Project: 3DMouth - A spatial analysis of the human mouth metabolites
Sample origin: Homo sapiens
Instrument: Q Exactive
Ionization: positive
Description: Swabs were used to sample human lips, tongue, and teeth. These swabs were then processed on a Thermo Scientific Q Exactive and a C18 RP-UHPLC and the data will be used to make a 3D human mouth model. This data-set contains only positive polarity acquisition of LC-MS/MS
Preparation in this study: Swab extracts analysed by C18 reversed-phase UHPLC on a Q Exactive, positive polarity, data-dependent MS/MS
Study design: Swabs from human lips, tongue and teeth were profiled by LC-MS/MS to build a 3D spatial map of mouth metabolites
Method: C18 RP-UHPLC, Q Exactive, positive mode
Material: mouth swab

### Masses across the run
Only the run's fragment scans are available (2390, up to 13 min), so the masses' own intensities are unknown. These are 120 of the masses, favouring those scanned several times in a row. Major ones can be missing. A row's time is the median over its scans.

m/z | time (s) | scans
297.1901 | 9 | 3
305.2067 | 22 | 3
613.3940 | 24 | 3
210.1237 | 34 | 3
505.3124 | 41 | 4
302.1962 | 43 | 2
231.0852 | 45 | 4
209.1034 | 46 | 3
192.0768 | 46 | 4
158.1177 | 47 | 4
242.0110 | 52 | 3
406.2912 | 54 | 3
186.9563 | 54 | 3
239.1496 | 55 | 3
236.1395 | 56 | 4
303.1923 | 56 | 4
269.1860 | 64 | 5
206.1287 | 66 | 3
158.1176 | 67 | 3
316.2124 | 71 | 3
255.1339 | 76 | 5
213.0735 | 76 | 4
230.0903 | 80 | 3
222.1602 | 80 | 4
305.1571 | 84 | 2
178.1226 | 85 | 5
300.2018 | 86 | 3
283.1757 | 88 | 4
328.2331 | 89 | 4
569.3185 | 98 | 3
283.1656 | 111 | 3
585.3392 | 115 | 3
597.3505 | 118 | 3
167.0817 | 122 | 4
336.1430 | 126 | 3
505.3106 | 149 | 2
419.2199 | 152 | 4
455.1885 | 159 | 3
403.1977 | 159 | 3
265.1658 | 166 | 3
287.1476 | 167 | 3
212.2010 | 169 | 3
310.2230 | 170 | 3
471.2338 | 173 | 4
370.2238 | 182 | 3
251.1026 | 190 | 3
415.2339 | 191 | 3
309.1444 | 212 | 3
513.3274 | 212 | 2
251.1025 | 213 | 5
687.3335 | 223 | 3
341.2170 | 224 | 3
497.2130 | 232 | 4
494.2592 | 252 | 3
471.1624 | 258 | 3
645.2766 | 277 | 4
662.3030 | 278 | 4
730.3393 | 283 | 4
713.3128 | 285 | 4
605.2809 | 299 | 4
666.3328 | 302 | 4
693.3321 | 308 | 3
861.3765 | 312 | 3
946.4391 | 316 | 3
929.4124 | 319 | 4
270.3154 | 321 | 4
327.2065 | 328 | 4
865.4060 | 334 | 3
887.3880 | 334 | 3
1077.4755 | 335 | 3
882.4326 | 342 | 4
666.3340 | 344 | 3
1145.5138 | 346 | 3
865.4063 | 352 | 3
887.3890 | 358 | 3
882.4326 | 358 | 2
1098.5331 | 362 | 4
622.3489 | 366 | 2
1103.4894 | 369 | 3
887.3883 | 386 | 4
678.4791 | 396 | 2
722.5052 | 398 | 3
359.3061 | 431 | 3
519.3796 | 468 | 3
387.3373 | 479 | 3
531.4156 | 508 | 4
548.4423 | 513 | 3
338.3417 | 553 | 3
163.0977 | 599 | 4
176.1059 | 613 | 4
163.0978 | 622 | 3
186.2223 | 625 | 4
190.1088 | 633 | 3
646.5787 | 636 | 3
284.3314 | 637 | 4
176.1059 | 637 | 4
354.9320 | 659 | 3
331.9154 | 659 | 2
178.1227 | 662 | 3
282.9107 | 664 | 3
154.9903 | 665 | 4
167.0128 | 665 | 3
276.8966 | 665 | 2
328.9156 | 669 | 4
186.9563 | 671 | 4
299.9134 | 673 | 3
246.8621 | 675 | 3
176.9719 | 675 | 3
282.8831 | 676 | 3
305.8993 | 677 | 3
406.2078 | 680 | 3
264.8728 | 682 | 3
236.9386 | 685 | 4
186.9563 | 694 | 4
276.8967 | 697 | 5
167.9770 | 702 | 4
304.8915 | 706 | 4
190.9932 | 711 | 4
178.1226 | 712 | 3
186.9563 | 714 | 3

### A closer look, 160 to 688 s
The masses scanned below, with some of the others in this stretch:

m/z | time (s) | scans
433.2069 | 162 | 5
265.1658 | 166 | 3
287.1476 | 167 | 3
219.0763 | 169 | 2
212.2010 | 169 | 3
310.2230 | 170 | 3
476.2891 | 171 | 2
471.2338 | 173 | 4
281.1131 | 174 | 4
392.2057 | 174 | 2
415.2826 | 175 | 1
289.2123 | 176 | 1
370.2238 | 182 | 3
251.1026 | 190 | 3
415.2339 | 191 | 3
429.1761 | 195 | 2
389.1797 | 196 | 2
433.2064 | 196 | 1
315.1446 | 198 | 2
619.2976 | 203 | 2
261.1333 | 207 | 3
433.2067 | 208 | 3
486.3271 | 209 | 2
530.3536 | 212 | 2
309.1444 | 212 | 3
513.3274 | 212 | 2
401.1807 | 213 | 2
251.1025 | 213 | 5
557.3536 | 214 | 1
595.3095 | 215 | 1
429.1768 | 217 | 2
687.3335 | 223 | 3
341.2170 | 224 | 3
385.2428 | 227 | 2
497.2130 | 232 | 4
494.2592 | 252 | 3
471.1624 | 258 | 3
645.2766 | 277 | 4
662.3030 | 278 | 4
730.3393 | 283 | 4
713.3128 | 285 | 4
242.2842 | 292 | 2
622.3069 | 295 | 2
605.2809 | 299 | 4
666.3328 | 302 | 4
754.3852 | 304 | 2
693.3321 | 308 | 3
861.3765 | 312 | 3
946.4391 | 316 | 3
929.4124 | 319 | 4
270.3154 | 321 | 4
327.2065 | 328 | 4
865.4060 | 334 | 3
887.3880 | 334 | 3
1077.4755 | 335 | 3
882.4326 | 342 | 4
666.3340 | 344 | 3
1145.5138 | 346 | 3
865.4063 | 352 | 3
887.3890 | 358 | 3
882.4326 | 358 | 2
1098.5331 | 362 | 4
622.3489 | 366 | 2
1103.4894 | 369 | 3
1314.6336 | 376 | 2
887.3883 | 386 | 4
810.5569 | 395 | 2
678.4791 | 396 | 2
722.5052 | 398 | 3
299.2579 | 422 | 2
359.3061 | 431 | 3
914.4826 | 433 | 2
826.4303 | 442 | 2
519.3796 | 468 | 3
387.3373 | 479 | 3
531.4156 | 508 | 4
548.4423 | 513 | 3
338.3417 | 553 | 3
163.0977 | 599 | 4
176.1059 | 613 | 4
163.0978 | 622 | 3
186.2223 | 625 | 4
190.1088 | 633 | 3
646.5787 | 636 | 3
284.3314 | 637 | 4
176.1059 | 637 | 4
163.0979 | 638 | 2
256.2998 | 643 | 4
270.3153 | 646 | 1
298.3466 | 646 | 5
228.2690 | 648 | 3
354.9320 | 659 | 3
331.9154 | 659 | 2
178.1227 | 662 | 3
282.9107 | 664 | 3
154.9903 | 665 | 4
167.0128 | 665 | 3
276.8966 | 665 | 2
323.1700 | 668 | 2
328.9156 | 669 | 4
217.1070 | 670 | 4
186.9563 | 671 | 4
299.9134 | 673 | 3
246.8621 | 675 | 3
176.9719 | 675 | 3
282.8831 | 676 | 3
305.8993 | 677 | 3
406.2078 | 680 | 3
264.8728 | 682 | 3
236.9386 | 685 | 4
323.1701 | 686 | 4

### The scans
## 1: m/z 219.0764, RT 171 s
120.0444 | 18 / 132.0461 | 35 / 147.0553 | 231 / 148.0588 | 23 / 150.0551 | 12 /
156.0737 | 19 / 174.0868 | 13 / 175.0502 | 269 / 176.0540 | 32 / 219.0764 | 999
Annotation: Ion C11H11N2O3+, likely [M+H]+ of C11H10N2O3; structure open.
Annotated peaks: 120.0444: C7H6NO+ (loss of C4H5NO2); 147.0553: C8H7N2O+ (loss of C3H4O2); 150.0551: C8H8NO2+ (loss of C3H3NO); 175.0502: C9H7N2O2+ (loss of C2H4O); 219.0764: C11H11N2O3+ (precursor)

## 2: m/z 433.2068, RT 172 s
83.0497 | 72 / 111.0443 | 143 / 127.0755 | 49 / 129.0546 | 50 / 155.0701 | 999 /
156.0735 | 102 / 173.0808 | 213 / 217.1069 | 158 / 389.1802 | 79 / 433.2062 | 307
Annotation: Tentatively 1,4,7,14,17,20-hexaoxacyclohexacosane-8,13,21,26-tetrone, O=C1CCCCC(=O)OCCOCCOC(=O)CCCCC(=O)OCCOCCO1 (C20H32O10, [M+H]+). Class: Carboxylic acids and derivatives.
Chance of each structure for C20H32O10 [M+H]+: 1,4,7,14,17,20-hexaoxacyclohexacosane-8,13,21,26-tetrone, O=C1CCCCC(=O)OCCOCCOC(=O)CCCCC(=O)OCCOCCO1, p=0.67; something else, p=0.33
Annotated peaks: 83.0497: C5H7O+; 111.0443: C6H7O2+; 127.0755: C7H11O2+; 129.0546: C6H9O3+; 217.1069: C10H17O5+; 389.1802: C18H29O9+ (loss of C2H4O); 433.2062: C20H33O10+ (precursor)

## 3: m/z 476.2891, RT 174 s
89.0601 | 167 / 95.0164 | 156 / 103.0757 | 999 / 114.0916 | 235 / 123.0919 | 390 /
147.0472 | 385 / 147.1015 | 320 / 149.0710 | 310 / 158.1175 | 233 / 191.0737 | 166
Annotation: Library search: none. Formula: undetermined. Low-mass fragments fit 123.0919 C7H11N2+, 89.0601 C4H9O2+. Often a marker: 89.0601 (polyethylene glycol unit); isomers are possible.

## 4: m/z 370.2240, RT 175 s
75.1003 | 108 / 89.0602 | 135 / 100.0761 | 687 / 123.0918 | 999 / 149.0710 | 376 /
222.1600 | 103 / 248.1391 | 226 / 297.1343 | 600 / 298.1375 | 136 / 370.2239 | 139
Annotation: Ion C20H28N5O2+, likely [M+H]+ of C20H27N5O2; structure open.
Annotated peaks: 100.0761: C5H10NO+; 123.0918: C7H11N2+; 149.0710: C8H9N2O+; 222.1600: C12H20N3O+; 248.1391: C13H18N3O2+; 297.1343: C16H17N4O2+ (loss of C4H11N); 370.2239: C20H28N5O2+ (precursor)

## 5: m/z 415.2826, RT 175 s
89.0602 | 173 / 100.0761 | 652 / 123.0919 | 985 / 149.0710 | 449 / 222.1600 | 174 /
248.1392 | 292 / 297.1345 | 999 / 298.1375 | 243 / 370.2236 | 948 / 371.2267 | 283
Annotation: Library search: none. Formula: undetermined. Neutral losses: C2H7N to 370.2236. Low-mass fragments fit 123.0919 C7H11N2+, 89.0602 C4H9O2+. Often a marker: 89.0602 (polyethylene glycol unit); isomers are possible.

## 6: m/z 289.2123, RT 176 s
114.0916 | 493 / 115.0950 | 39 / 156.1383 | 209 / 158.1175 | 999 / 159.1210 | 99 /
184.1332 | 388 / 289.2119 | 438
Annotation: Tentative composition C14H29N2O4+.
Annotated peaks: 114.0916: C6H12NO+; 156.1383: C9H18NO+; 158.1175: C8H16NO2+; 184.1332: C10H18NO2+; 289.2119: C14H29N2O4+ (precursor)

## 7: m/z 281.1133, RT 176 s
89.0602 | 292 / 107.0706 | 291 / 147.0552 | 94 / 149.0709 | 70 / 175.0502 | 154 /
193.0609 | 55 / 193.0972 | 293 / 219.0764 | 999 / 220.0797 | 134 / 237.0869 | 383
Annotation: Tentative composition C13H17N2O5+. This scan alone may not settle the call.
Chance of each structure: Cc1ccc(NC(=O)OCCO)cc1NC(=O)OCCO as [M+H-H2O]+, p=0.24; C=COC(=O)Nc1cc(NC(=O)OCCO)ccc1C as [M+H]+ (in silico), p=0.03; something else, p=0.73
Annotated peaks: 89.0602: C4H9O2+; 107.0706: C4H11O3+; 147.0552: C8H7N2O+; 149.0709: C8H9N2O+; 175.0502: C9H7N2O2+; 193.0609: C9H9N2O3+ (loss of C4H8O2); 193.0972: C10H13N2O2+ (loss of C3H4O3); 219.0764: C11H11N2O3+ (loss of C2H6O2); 237.0869: C11H13N2O4+ (loss of C2H4O)

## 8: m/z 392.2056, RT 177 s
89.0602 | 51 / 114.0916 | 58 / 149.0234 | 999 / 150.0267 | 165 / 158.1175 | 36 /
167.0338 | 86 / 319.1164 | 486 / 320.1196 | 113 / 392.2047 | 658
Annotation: Ion C20H27N5NaO2+, likely [M+Na]+ of C20H27N5O2; structure open. Another ion of the same compound would help confirm this.
Annotated peaks: 114.0916: C6H12NO+; 167.0338: C7H4N4Na+; 319.1164: C16H16N4NaO2+ (loss of C4H11N); 392.2047: C20H27N5NaO2+ (precursor)

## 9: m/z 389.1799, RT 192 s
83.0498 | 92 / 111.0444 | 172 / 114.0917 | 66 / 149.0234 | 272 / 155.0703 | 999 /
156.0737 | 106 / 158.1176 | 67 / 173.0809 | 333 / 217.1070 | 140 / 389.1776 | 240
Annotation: Tentatively 1,4,7,14,17-pentaoxacyclotricosane-8,13,18,23-tetrone, O=C1CCCCC(=O)OCCOC(=O)CCCCC(=O)OCCOCCO1 (C18H28O9, [M+H]+).
Chance of each structure for C18H28O9 [M+H]+: 1,4,7,14,17-pentaoxacyclotricosane-8,13,18,23-tetrone, O=C1CCCCC(=O)OCCOC(=O)CCCCC(=O)OCCOCCO1, p=0.65; something else, p=0.35
Annotated peaks: 83.0498: C5H7O+; 111.0444: C6H7O2+; 149.0234: C8H5O3+; 217.1070: C10H17O5+; 389.1776: C18H29O9+ (precursor)

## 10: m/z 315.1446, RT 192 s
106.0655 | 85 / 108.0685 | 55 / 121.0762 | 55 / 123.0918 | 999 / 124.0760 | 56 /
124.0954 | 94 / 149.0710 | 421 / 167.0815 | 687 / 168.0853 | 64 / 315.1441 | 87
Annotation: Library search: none. Ranked ion formulas (unconfirmed): C16H19N4O3+ 0.17. Low-mass fragments fit 123.0918 C7H11N2+, 121.0762 C7H9N2+, 106.0655 C7H8N+.

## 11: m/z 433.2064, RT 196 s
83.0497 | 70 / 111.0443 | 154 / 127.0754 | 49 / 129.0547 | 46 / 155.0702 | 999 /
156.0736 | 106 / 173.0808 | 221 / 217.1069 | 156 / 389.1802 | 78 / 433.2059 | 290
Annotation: Tentatively 1,4,7,14,17,20-hexaoxacyclohexacosane-8,13,21,26-tetrone, O=C1CCCCC(=O)OCCOCCOC(=O)CCCCC(=O)OCCOCCO1 (C20H32O10, [M+H]+). Class: Carboxylic acids and derivatives.
Chance of each structure for C20H32O10 [M+H]+: 1,4,7,14,17,20-hexaoxacyclohexacosane-8,13,21,26-tetrone, O=C1CCCCC(=O)OCCOCCOC(=O)CCCCC(=O)OCCOCCO1, p=0.67; something else, p=0.33
Annotated peaks: 83.0497: C5H7O+; 111.0443: C6H7O2+; 127.0754: C7H11O2+; 129.0547: C6H9O3+; 217.1069: C10H17O5+; 389.1802: C18H29O9+ (loss of C2H4O); 433.2059: C20H33O10+ (precursor)

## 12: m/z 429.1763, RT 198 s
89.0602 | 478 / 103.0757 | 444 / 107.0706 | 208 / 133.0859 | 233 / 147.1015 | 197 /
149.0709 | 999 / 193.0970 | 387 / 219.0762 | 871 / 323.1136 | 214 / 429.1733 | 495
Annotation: Tentative composition C21H25N4O6+.
Chance of each structure for C21H24N4O6 [M+H]+: Cc1ccc(NC(=O)Nc2ccc(C)c(NC(=O)OCCOCCO)c2)cc1N=C=O (in silico), p=0.14; something else, p=0.86
Annotated peaks: 103.0757: C5H11O2+; 107.0706: C4H11O3+; 147.1015: C7H15O3+; 149.0709: C8H9N2O+; 193.0970: C10H13N2O2+; 219.0762: C11H11N2O3+; 323.1136: C17H15N4O3+; 429.1733: C21H25N4O6+ (precursor)

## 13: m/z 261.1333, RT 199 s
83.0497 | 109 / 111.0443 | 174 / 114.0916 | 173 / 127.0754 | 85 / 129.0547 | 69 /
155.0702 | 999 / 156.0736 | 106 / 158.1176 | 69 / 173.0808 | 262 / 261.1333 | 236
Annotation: Reads as magnesium adduct ion (MgC12H19N3O2+).

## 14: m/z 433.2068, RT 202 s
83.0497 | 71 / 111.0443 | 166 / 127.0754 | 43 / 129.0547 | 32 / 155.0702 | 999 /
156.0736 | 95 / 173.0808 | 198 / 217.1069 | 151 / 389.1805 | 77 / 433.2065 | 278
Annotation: Tentatively 1,4,7,14,17,20-hexaoxacyclohexacosane-8,13,21,26-tetrone, O=C1CCCCC(=O)OCCOCCOC(=O)CCCCC(=O)OCCOCCO1 or a related isomer (C20H32O10, [M+H]+).
Chance of each structure for C20H32O10 [M+H]+: 1,4,7,14,17,20-hexaoxacyclohexacosane-8,13,21,26-tetrone, O=C1CCCCC(=O)OCCOCCOC(=O)CCCCC(=O)OCCOCCO1, p=0.39; something else, p=0.61
Annotated peaks: 83.0497: C5H7O+; 111.0443: C6H7O2+; 127.0754: C7H11O2+; 217.1069: C10H17O5+; 389.1805: C18H29O9+ (loss of C2H4O); 433.2065: C20H33O10+ (precursor)

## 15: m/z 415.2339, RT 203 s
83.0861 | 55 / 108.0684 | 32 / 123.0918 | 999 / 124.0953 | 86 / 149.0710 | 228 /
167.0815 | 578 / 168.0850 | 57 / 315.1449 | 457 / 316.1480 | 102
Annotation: Tentative composition C22H31N4O4+.
Annotated peaks: 83.0861: C6H11+; 123.0918: C7H11N2+; 149.0710: C8H9N2O+; 167.0815: C8H11N2O2+; 315.1449: C16H19N4O3+

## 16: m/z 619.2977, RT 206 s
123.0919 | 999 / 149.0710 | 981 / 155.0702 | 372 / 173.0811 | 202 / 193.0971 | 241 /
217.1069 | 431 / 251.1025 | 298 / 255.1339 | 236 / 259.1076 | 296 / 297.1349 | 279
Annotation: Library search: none. Formula: undetermined. Low-mass fragments fit 123.0919 C7H11N2+.

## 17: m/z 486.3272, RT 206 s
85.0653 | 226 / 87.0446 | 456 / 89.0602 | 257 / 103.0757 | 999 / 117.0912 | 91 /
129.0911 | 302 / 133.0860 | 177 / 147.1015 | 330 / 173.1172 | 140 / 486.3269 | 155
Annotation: Tentatively C=CCOCCOCCOCCOCCOCCOCCOCCOCCOCCOC (C22H44O10, [M+NH4]+). Class: Organooxygen compounds.
Chance of each structure for C22H44O10 [M+NH4]+: C=CCOCCOCCOCCOCCOCCOCCOCCOCCOCCOC, p=0.61; something else, p=0.39
Annotated peaks: 85.0653: C5H9O+; 87.0446: C4H7O2+; 89.0602: C4H9O2+; 103.0757: C5H11O2+; 117.0912: C6H13O2+; 129.0911: C7H13O2+; 133.0860: C6H13O3+; 147.1015: C7H15O3+; 173.1172: C9H17O3+; 486.3269: C22H48NO10+ (precursor)

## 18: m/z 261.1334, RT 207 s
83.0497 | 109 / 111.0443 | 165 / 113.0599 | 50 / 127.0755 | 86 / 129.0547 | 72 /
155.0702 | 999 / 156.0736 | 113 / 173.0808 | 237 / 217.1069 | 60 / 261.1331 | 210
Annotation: Reads as magnesium adduct ion (MgC12H19N3O2+).

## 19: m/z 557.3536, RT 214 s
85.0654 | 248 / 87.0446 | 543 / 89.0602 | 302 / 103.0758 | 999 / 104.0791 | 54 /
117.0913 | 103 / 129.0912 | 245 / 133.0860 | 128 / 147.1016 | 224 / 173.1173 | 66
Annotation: Tentatively C=CCOCCOCCOCCOCCOCCOCCOCCOCCOCCOCCOCCOC (C26H52O12, [M+H]+). Class: Organooxygen compounds.
Chance of each structure for C26H52O12 [M+H]+: C=CCOCCOCCOCCOCCOCCOCCOCCOCCOCCOCCOCCOC, p=0.61; COCCOCCOCCOCCOCCOCCOCCOCCOCCOCCOC1CCCCO1, p=0.06; C=COCCCOCCOCCOCCOCCOCCOCCOCCOCCOCCOCCOC, p=0.03; something else, p=0.30
Annotated peaks: 85.0654: C5H9O+; 87.0446: C4H7O2+; 89.0602: C4H9O2+; 103.0758: C5H11O2+; 117.0913: C6H13O2+; 129.0912: C7H13O2+; 133.0860: C6H13O3+; 147.1016: C7H15O3+; 173.1173: C9H17O3+

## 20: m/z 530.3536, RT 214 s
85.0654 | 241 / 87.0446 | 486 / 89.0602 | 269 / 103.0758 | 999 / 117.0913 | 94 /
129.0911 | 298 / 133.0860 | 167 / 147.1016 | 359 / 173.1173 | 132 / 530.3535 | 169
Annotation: Tentatively C=CCOCCOCCOCCOCCOCCOCCOCCOCCOCCOCCOC (C24H48O11, [M+NH4]+).
Chance of each structure for C24H48O11 [M+NH4]+: C=CCOCCOCCOCCOCCOCCOCCOCCOCCOCCOCCOC, p=0.52; C=COCCCOCCOCCOCCOCCOCCOCCOCCOCCOCCOC, p=0.03; something else, p=0.45
Annotated peaks: 85.0654: C5H9O+; 87.0446: C4H7O2+; 89.0602: C4H9O2+; 103.0758: C5H11O2+; 117.0913: C6H13O2+; 129.0911: C7H13O2+; 133.0860: C6H13O3+; 147.1016: C7H15O3+; 173.1173: C9H17O3+; 530.3535: C24H52NO11+ (precursor)

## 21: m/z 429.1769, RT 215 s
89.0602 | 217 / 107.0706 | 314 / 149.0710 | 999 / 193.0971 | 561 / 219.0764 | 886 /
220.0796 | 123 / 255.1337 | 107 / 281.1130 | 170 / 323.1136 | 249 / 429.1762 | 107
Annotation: Tentative composition C21H25N4O6+.
Chance of each structure for C21H24N4O6 [M+H]+: Cc1ccc(NC(=O)Nc2ccc(C)c(NC(=O)OCCOCCO)c2)cc1N=C=O (in silico), p=0.14; something else, p=0.86
Annotated peaks: 107.0706: C4H11O3+; 149.0710: C8H9N2O+; 193.0971: C10H13N2O2+; 219.0764: C11H11N2O3+; 255.1337: C12H19N2O4+; 281.1130: C13H17N2O5+; 323.1136: C17H15N4O3+; 429.1762: C21H25N4O6+ (precursor)

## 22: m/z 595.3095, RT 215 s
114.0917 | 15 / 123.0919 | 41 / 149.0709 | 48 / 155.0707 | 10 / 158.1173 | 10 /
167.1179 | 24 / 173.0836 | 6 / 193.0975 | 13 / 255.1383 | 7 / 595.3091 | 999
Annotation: Appears at about the same time as scan 19, and the two masses fit one molecule, C26H52O12, as [M+H]+ there and [M+K]+ here. So this ion is probably C26H52KO12+.

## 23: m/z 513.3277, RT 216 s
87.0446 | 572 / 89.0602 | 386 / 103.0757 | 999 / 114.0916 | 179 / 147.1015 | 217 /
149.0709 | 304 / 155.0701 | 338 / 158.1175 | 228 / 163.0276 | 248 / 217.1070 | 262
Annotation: Elutes with scan 20, and together they fit one molecule, C24H48O11, as [M+NH4]+ there and [M+H]+ here. The ion is then C24H49O11+.
Chance of each structure for C24H48O11 [M+H]+: C=CCOCCOCCOCCOCCOCCOCCOCCOCCOCCOCCOC, p=0.14; something else, p=0.86
Annotated peaks: 87.0446: C4H7O2+; 89.0602: C4H9O2+; 103.0757: C5H11O2+; 147.1015: C7H15O3+; 217.1070: C10H17O5+

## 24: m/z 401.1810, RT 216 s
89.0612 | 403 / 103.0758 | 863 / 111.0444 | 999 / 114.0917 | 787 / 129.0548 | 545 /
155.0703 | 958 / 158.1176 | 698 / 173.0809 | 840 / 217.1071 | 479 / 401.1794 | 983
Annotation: Tentative composition C17H30NaO9+. Another ion of the same compound would help confirm this.
Annotated peaks: 103.0758: C5H11O2+; 111.0444: C6H7O2+; 129.0548: C6H9O3+; 217.1071: C10H17O5+; 401.1794: C17H30NaO9+ (precursor)

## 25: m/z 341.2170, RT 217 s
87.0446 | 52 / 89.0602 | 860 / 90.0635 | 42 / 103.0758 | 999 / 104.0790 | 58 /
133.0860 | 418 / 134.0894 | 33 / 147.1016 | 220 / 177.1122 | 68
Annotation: Tentatively COCCOCCOCCOCCOCCOCCOCCO or a related isomer (C15H32O8, [M+H]+). Class: Organooxygen compounds.
Chance of each structure for C15H32O8 [M+H]+: COCCOCCOCCOCCOCCOCCOCCO, p=0.50; something else, p=0.50
Annotated peaks: 87.0446: C4H7O2+; 89.0602: C4H9O2+; 103.0758: C5H11O2+; 133.0860: C6H13O3+; 147.1016: C7H15O3+; 177.1122: C8H17O4+

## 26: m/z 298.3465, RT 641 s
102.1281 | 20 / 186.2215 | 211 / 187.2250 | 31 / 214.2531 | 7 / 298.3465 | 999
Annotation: Composition C20H44N+; not identified further.
Annotated peaks: 102.1281: C6H16N+; 186.2215: C12H28N+; 298.3465: C20H44N+ (precursor)

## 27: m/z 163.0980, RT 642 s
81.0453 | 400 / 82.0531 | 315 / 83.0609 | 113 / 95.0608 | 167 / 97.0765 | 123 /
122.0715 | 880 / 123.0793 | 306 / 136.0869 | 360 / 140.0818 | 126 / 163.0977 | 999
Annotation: Composition C8H11N4+; not identified further.
Annotated peaks: 81.0453: C4H5N2+ (loss of C4H6N2); 83.0609: C4H7N2+ (loss of C4H4N2); 95.0608: C5H7N2+ (loss of C3H4N2); 97.0765: C5H9N2+ (loss of C3H2N2); 122.0715: C6H8N3+ (loss of C2H3N); 123.0793: C6H9N3+•; 136.0869: C7H10N3+ (loss of HCN); 163.0977: C8H11N4+ (precursor)

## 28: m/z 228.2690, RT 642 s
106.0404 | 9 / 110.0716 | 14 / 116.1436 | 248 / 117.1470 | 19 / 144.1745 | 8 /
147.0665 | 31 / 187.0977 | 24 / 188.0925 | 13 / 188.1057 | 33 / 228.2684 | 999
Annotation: Composition C15H34N+; not identified further.
Annotated peaks: 116.1436: C7H18N+; 228.2684: C15H34N+ (precursor)

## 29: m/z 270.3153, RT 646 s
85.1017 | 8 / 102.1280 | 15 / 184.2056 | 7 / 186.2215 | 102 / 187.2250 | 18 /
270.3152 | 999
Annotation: Composition C18H40N+; not identified further. Class: Organonitrogen compounds.
Annotated peaks: 85.1017: C6H13+; 102.1280: C6H16N+; 184.2056: C12H26N+ (loss of C6H14); 186.2215: C12H28N+ (loss of C6H12); 270.3152: C18H40N+ (precursor)

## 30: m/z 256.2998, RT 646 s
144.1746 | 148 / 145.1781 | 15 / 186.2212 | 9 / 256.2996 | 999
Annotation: Composition C17H38N+; not identified further. Class: Organonitrogen compounds.
Annotated peaks: 144.1746: C9H22N+; 186.2212: C12H28N+ (loss of C5H10); 256.2996: C17H38N+ (precursor)

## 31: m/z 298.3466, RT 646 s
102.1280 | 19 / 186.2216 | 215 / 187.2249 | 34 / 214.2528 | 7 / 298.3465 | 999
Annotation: Composition C20H44N+; not identified further.
Annotated peaks: 102.1280: C6H16N+; 186.2216: C12H28N+; 298.3465: C20H44N+ (precursor)

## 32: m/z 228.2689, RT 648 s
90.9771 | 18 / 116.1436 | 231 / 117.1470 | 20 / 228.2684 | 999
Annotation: Composition C15H34N+; not identified further. Class: Organonitrogen compounds.
Annotated peaks: 116.1436: C7H18N+; 228.2684: C15H34N+ (precursor)

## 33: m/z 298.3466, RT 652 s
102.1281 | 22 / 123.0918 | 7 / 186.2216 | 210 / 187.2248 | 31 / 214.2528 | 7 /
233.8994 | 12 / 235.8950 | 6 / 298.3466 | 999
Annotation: Composition C20H44N+; not identified further.
Annotated peaks: 102.1281: C6H16N+; 186.2216: C12H28N+; 298.3466: C20H44N+ (precursor)

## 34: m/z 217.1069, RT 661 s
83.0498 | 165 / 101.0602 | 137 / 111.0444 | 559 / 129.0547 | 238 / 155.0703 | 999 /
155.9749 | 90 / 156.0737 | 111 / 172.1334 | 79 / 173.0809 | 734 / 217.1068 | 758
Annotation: Composition C10H17O5+; not identified further.
Annotated peaks: 83.0498: C5H7O+; 101.0602: C5H9O2+; 111.0444: C6H7O2+; 129.0547: C6H9O3+ (loss of C4H8O2); 217.1068: C10H17O5+ (precursor)

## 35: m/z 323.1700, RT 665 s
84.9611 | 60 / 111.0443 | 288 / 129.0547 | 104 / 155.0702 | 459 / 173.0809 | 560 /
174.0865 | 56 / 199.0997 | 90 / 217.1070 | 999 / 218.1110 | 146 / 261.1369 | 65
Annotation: Composition C14H27O8+; not identified further. Class: Fatty Acyls.
Annotated peaks: 111.0443: C6H7O2+; 129.0547: C6H9O3+; 217.1070: C10H17O5+

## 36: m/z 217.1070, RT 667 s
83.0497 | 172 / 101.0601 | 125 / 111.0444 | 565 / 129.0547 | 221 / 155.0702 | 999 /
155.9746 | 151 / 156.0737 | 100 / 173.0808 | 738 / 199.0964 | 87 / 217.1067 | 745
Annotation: Composition C10H17O5+; not identified further.
Annotated peaks: 83.0497: C5H7O+; 101.0601: C5H9O2+; 111.0444: C6H7O2+; 129.0547: C6H9O3+ (loss of C4H8O2); 199.0964: C10H15O4+ (loss of H2O); 217.1067: C10H17O5+ (precursor)

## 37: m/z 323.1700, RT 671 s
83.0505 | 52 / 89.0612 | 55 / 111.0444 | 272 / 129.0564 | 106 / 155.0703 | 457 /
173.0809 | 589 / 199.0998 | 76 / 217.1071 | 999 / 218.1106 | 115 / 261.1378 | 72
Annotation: Composition C14H27O8+; not identified further. Class: Fatty Acyls.
Annotated peaks: 111.0444: C6H7O2+; 217.1071: C10H17O5+

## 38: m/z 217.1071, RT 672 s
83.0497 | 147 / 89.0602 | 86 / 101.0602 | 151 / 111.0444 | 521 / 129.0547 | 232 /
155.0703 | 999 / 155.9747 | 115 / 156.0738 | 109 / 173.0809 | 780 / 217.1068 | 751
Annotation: Composition C10H17O5+; not identified further.
Annotated peaks: 83.0497: C5H7O+; 89.0602: C4H9O2+; 101.0602: C5H9O2+; 111.0444: C6H7O2+; 129.0547: C6H9O3+ (loss of C4H8O2); 217.1068: C10H17O5+ (precursor)

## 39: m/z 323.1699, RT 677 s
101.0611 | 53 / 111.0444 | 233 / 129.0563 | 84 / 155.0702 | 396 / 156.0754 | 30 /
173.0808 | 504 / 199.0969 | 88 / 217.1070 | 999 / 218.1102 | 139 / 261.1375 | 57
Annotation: Composition C14H27O8+; not identified further. Class: Fatty Acyls.
Annotated peaks: 111.0444: C6H7O2+; 217.1070: C10H17O5+

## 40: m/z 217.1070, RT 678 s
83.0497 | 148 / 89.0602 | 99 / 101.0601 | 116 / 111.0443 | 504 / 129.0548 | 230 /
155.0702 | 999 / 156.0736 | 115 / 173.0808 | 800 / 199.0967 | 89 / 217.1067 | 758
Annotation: Composition C10H17O5+; not identified further.
Annotated peaks: 83.0497: C5H7O+; 89.0602: C4H9O2+; 101.0601: C5H9O2+; 111.0443: C6H7O2+; 129.0548: C6H9O3+ (loss of C4H8O2); 199.0967: C10H15O4+ (loss of H2O); 217.1067: C10H17O5+ (precursor)

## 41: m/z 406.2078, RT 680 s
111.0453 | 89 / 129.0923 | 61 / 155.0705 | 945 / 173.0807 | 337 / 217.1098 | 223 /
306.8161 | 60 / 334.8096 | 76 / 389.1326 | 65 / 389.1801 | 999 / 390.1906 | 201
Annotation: Composition C18H32NO9+; not identified further. Class: Carboxylic acids and derivatives.
Annotated peaks: 111.0453: C6H7O2+; 129.0923: C7H13O2+; 217.1098: C13H15NO2+•; 389.1801: C18H29O9+ (loss of NH3); 390.1906: C18H30O9+•

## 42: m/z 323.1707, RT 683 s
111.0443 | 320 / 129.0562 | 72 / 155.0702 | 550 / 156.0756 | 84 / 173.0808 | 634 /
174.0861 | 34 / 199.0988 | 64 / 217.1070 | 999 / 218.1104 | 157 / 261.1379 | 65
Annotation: Composition C14H27O8+; not identified further. Class: Fatty Acyls.
Annotated peaks: 111.0443: C6H7O2+; 217.1070: C10H17O5+

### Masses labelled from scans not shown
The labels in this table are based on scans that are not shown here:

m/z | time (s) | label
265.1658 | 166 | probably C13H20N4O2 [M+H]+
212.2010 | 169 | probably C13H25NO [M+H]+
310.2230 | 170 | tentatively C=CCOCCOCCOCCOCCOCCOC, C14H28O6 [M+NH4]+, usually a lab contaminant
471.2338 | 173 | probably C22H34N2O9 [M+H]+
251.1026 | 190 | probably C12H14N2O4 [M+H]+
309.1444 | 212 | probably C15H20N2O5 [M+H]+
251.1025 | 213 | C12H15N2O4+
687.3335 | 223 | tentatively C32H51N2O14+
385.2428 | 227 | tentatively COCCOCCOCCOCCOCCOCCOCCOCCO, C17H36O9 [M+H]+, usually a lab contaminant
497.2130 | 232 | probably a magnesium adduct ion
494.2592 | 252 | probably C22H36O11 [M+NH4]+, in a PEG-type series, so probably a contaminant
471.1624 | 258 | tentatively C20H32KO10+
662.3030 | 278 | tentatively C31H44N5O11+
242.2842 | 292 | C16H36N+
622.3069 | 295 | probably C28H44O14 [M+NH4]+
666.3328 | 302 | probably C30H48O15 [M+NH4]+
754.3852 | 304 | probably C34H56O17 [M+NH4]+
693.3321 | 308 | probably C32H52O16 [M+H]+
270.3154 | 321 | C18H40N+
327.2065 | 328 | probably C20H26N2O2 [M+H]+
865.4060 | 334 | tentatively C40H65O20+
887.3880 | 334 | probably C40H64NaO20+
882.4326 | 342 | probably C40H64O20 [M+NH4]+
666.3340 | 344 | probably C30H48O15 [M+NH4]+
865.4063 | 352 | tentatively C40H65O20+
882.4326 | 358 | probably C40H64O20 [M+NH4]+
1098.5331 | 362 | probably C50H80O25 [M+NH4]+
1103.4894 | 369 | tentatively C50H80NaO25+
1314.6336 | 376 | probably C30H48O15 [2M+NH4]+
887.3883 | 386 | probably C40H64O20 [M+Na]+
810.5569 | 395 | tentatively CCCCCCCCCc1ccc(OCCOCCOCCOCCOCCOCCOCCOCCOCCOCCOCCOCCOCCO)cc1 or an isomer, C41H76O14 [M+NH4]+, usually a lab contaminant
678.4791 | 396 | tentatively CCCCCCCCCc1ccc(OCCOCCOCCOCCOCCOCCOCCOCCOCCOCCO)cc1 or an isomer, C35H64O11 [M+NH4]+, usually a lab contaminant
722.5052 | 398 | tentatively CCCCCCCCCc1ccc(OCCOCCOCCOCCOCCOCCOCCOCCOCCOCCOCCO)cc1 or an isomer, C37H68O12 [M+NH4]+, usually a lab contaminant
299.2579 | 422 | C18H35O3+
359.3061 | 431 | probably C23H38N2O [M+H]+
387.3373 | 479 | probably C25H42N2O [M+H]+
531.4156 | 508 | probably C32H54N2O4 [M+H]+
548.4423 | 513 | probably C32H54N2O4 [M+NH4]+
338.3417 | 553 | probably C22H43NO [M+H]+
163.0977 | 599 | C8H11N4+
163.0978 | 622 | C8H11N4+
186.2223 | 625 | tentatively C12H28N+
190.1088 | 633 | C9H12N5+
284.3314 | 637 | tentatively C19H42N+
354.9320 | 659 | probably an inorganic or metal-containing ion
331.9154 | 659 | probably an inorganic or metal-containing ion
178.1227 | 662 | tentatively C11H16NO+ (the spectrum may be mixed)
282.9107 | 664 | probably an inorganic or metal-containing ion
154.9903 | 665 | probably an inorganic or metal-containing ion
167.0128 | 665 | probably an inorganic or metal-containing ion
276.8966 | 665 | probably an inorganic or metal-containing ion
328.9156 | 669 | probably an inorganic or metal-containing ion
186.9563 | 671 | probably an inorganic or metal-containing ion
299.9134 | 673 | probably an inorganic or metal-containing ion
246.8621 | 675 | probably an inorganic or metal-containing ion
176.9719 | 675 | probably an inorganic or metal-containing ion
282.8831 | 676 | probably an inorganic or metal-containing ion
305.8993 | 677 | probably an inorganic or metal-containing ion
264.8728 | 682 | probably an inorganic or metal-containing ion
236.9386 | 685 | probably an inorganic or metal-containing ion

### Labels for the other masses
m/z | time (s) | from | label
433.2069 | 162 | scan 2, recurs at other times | tentatively 1,4,7,14,17,20-hexaoxacyclohexacosane-8,13,21,26-tetrone, C20H32O10 [M+H]+, usually a lab contaminant (perhaps background, or a peak's tail)
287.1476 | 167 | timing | probably [M+Na]+ of the molecule that gives 265.1658 (C13H20N4O2)
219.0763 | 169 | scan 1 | probably C11H10N2O3 [M+H]+
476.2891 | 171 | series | likely a PEG-type polymer or detergent, one of a series 44.026 Da apart in neutral mass
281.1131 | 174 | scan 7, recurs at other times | tentatively C13H17N2O5+ (perhaps background, or a peak's tail)
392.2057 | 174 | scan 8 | probably C20H27N5O2 [M+Na]+
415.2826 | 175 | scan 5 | unassigned
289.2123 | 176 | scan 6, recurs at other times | tentatively C14H29N2O4+ (perhaps background, or a peak's tail)
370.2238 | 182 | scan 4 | probably C20H27N5O2 [M+H]+
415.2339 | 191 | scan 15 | tentatively C22H31N4O4+
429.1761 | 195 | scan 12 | tentatively C21H25N4O6+
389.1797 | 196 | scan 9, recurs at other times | tentatively 1,4,7,14,17-pentaoxacyclotricosane-8,13,18,23-tetrone, C18H28O9 [M+H]+, usually a lab contaminant (perhaps background, or a peak's tail)
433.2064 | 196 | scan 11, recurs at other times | tentatively 1,4,7,14,17,20-hexaoxacyclohexacosane-8,13,21,26-tetrone, C20H32O10 [M+H]+, usually a lab contaminant (perhaps background, or a peak's tail)
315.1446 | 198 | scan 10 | unassigned
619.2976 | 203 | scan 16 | unassigned
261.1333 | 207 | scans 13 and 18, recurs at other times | probably a magnesium adduct ion (perhaps background, or a peak's tail)
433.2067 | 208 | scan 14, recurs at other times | tentatively 1,4,7,14,17,20-hexaoxacyclohexacosane-8,13,21,26-tetrone or an isomer, C20H32O10 [M+H]+, usually a lab contaminant (perhaps background, or a peak's tail)
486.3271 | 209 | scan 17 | tentatively C=CCOCCOCCOCCOCCOCCOCCOCCOCCOCCOC, C22H44O10 [M+NH4]+, usually a lab contaminant
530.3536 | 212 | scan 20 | tentatively C=CCOCCOCCOCCOCCOCCOCCOCCOCCOCCOCCOC, C24H48O11 [M+NH4]+, usually a lab contaminant
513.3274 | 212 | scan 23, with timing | probably [M+H]+ of the molecule that gives 530.3536 (tentatively C=CCOCCOCCOCCOCCOCCOCCOCCOCCOCCOCCOC), usually a lab contaminant
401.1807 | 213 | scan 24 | tentatively C17H30NaO9+
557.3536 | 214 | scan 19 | tentatively C=CCOCCOCCOCCOCCOCCOCCOCCOCCOCCOCCOCCOC, C26H52O12 [M+H]+, usually a lab contaminant
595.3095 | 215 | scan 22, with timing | probably [M+K]+ of the molecule that gives 557.3536 (tentatively C=CCOCCOCCOCCOCCOCCOCCOCCOCCOCCOCCOCCOC), usually a lab contaminant
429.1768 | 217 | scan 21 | tentatively C21H25N4O6+
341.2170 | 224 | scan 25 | tentatively COCCOCCOCCOCCOCCOCCOCCO or an isomer, C15H32O8 [M+H]+, usually a lab contaminant
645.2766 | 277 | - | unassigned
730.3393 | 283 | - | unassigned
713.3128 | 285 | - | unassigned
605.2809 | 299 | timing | probably [M+H]+ of the molecule that gives 622.3069 (C28H44O14)
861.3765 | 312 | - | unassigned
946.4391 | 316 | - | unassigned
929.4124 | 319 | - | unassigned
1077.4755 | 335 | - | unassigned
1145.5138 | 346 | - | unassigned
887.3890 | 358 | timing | probably [M+Na]+ of the molecule that gives 882.4326 (C40H64O20)
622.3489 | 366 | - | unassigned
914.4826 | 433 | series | likely a PEG-type polymer or detergent, one of a series 44.026 Da apart in neutral mass
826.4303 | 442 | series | likely a PEG-type polymer or detergent, one of a series 44.026 Da apart in neutral mass
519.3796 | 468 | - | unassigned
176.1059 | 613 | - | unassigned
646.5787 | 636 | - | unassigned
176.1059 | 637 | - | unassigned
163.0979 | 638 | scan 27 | C8H11N4+
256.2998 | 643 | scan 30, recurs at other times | C17H38N+ (perhaps background, or a peak's tail)
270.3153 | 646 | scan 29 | C18H40N+
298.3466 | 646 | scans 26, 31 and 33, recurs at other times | C20H44N+ (perhaps background, or a peak's tail)
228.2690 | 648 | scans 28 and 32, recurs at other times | C15H34N+ (perhaps background, or a peak's tail)
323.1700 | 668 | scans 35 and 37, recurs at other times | C14H27O8+ (perhaps background, or a peak's tail)
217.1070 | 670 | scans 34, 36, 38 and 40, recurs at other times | C10H17O5+ (perhaps background, or a peak's tail)
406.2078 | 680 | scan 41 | C18H32NO9+
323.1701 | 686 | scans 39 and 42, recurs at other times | C14H27O8+ (perhaps background, or a peak's tail)

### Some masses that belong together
- At 166 s, 2 masses probably come from one molecule, C13H20N4O2: 265.1658 [M+H]+ and 287.1476 [M+Na]+.
- At 212 s, 2 masses probably come from one molecule, tentatively C=CCOCCOCCOCCOCCOCCOCCOCCOCCOCCOCCOC (C24H48O11), usually a lab contaminant: 530.3536 [M+NH4]+ and 513.3274 [M+H]+.
- At 214 s, 2 masses probably come from one molecule, tentatively C=CCOCCOCCOCCOCCOCCOCCOCCOCCOCCOCCOCCOC (C26H52O12), usually a lab contaminant: 557.3536 [M+H]+ and 595.3095 [M+K]+.
- At 295 s, 2 masses probably come from one molecule, C28H44O14: 622.3069 [M+NH4]+ and 605.2809 [M+H]+.
- At 358 s, 2 masses probably come from one molecule, C40H64O20: 882.4326 [M+NH4]+ and 887.3890 [M+Na]+.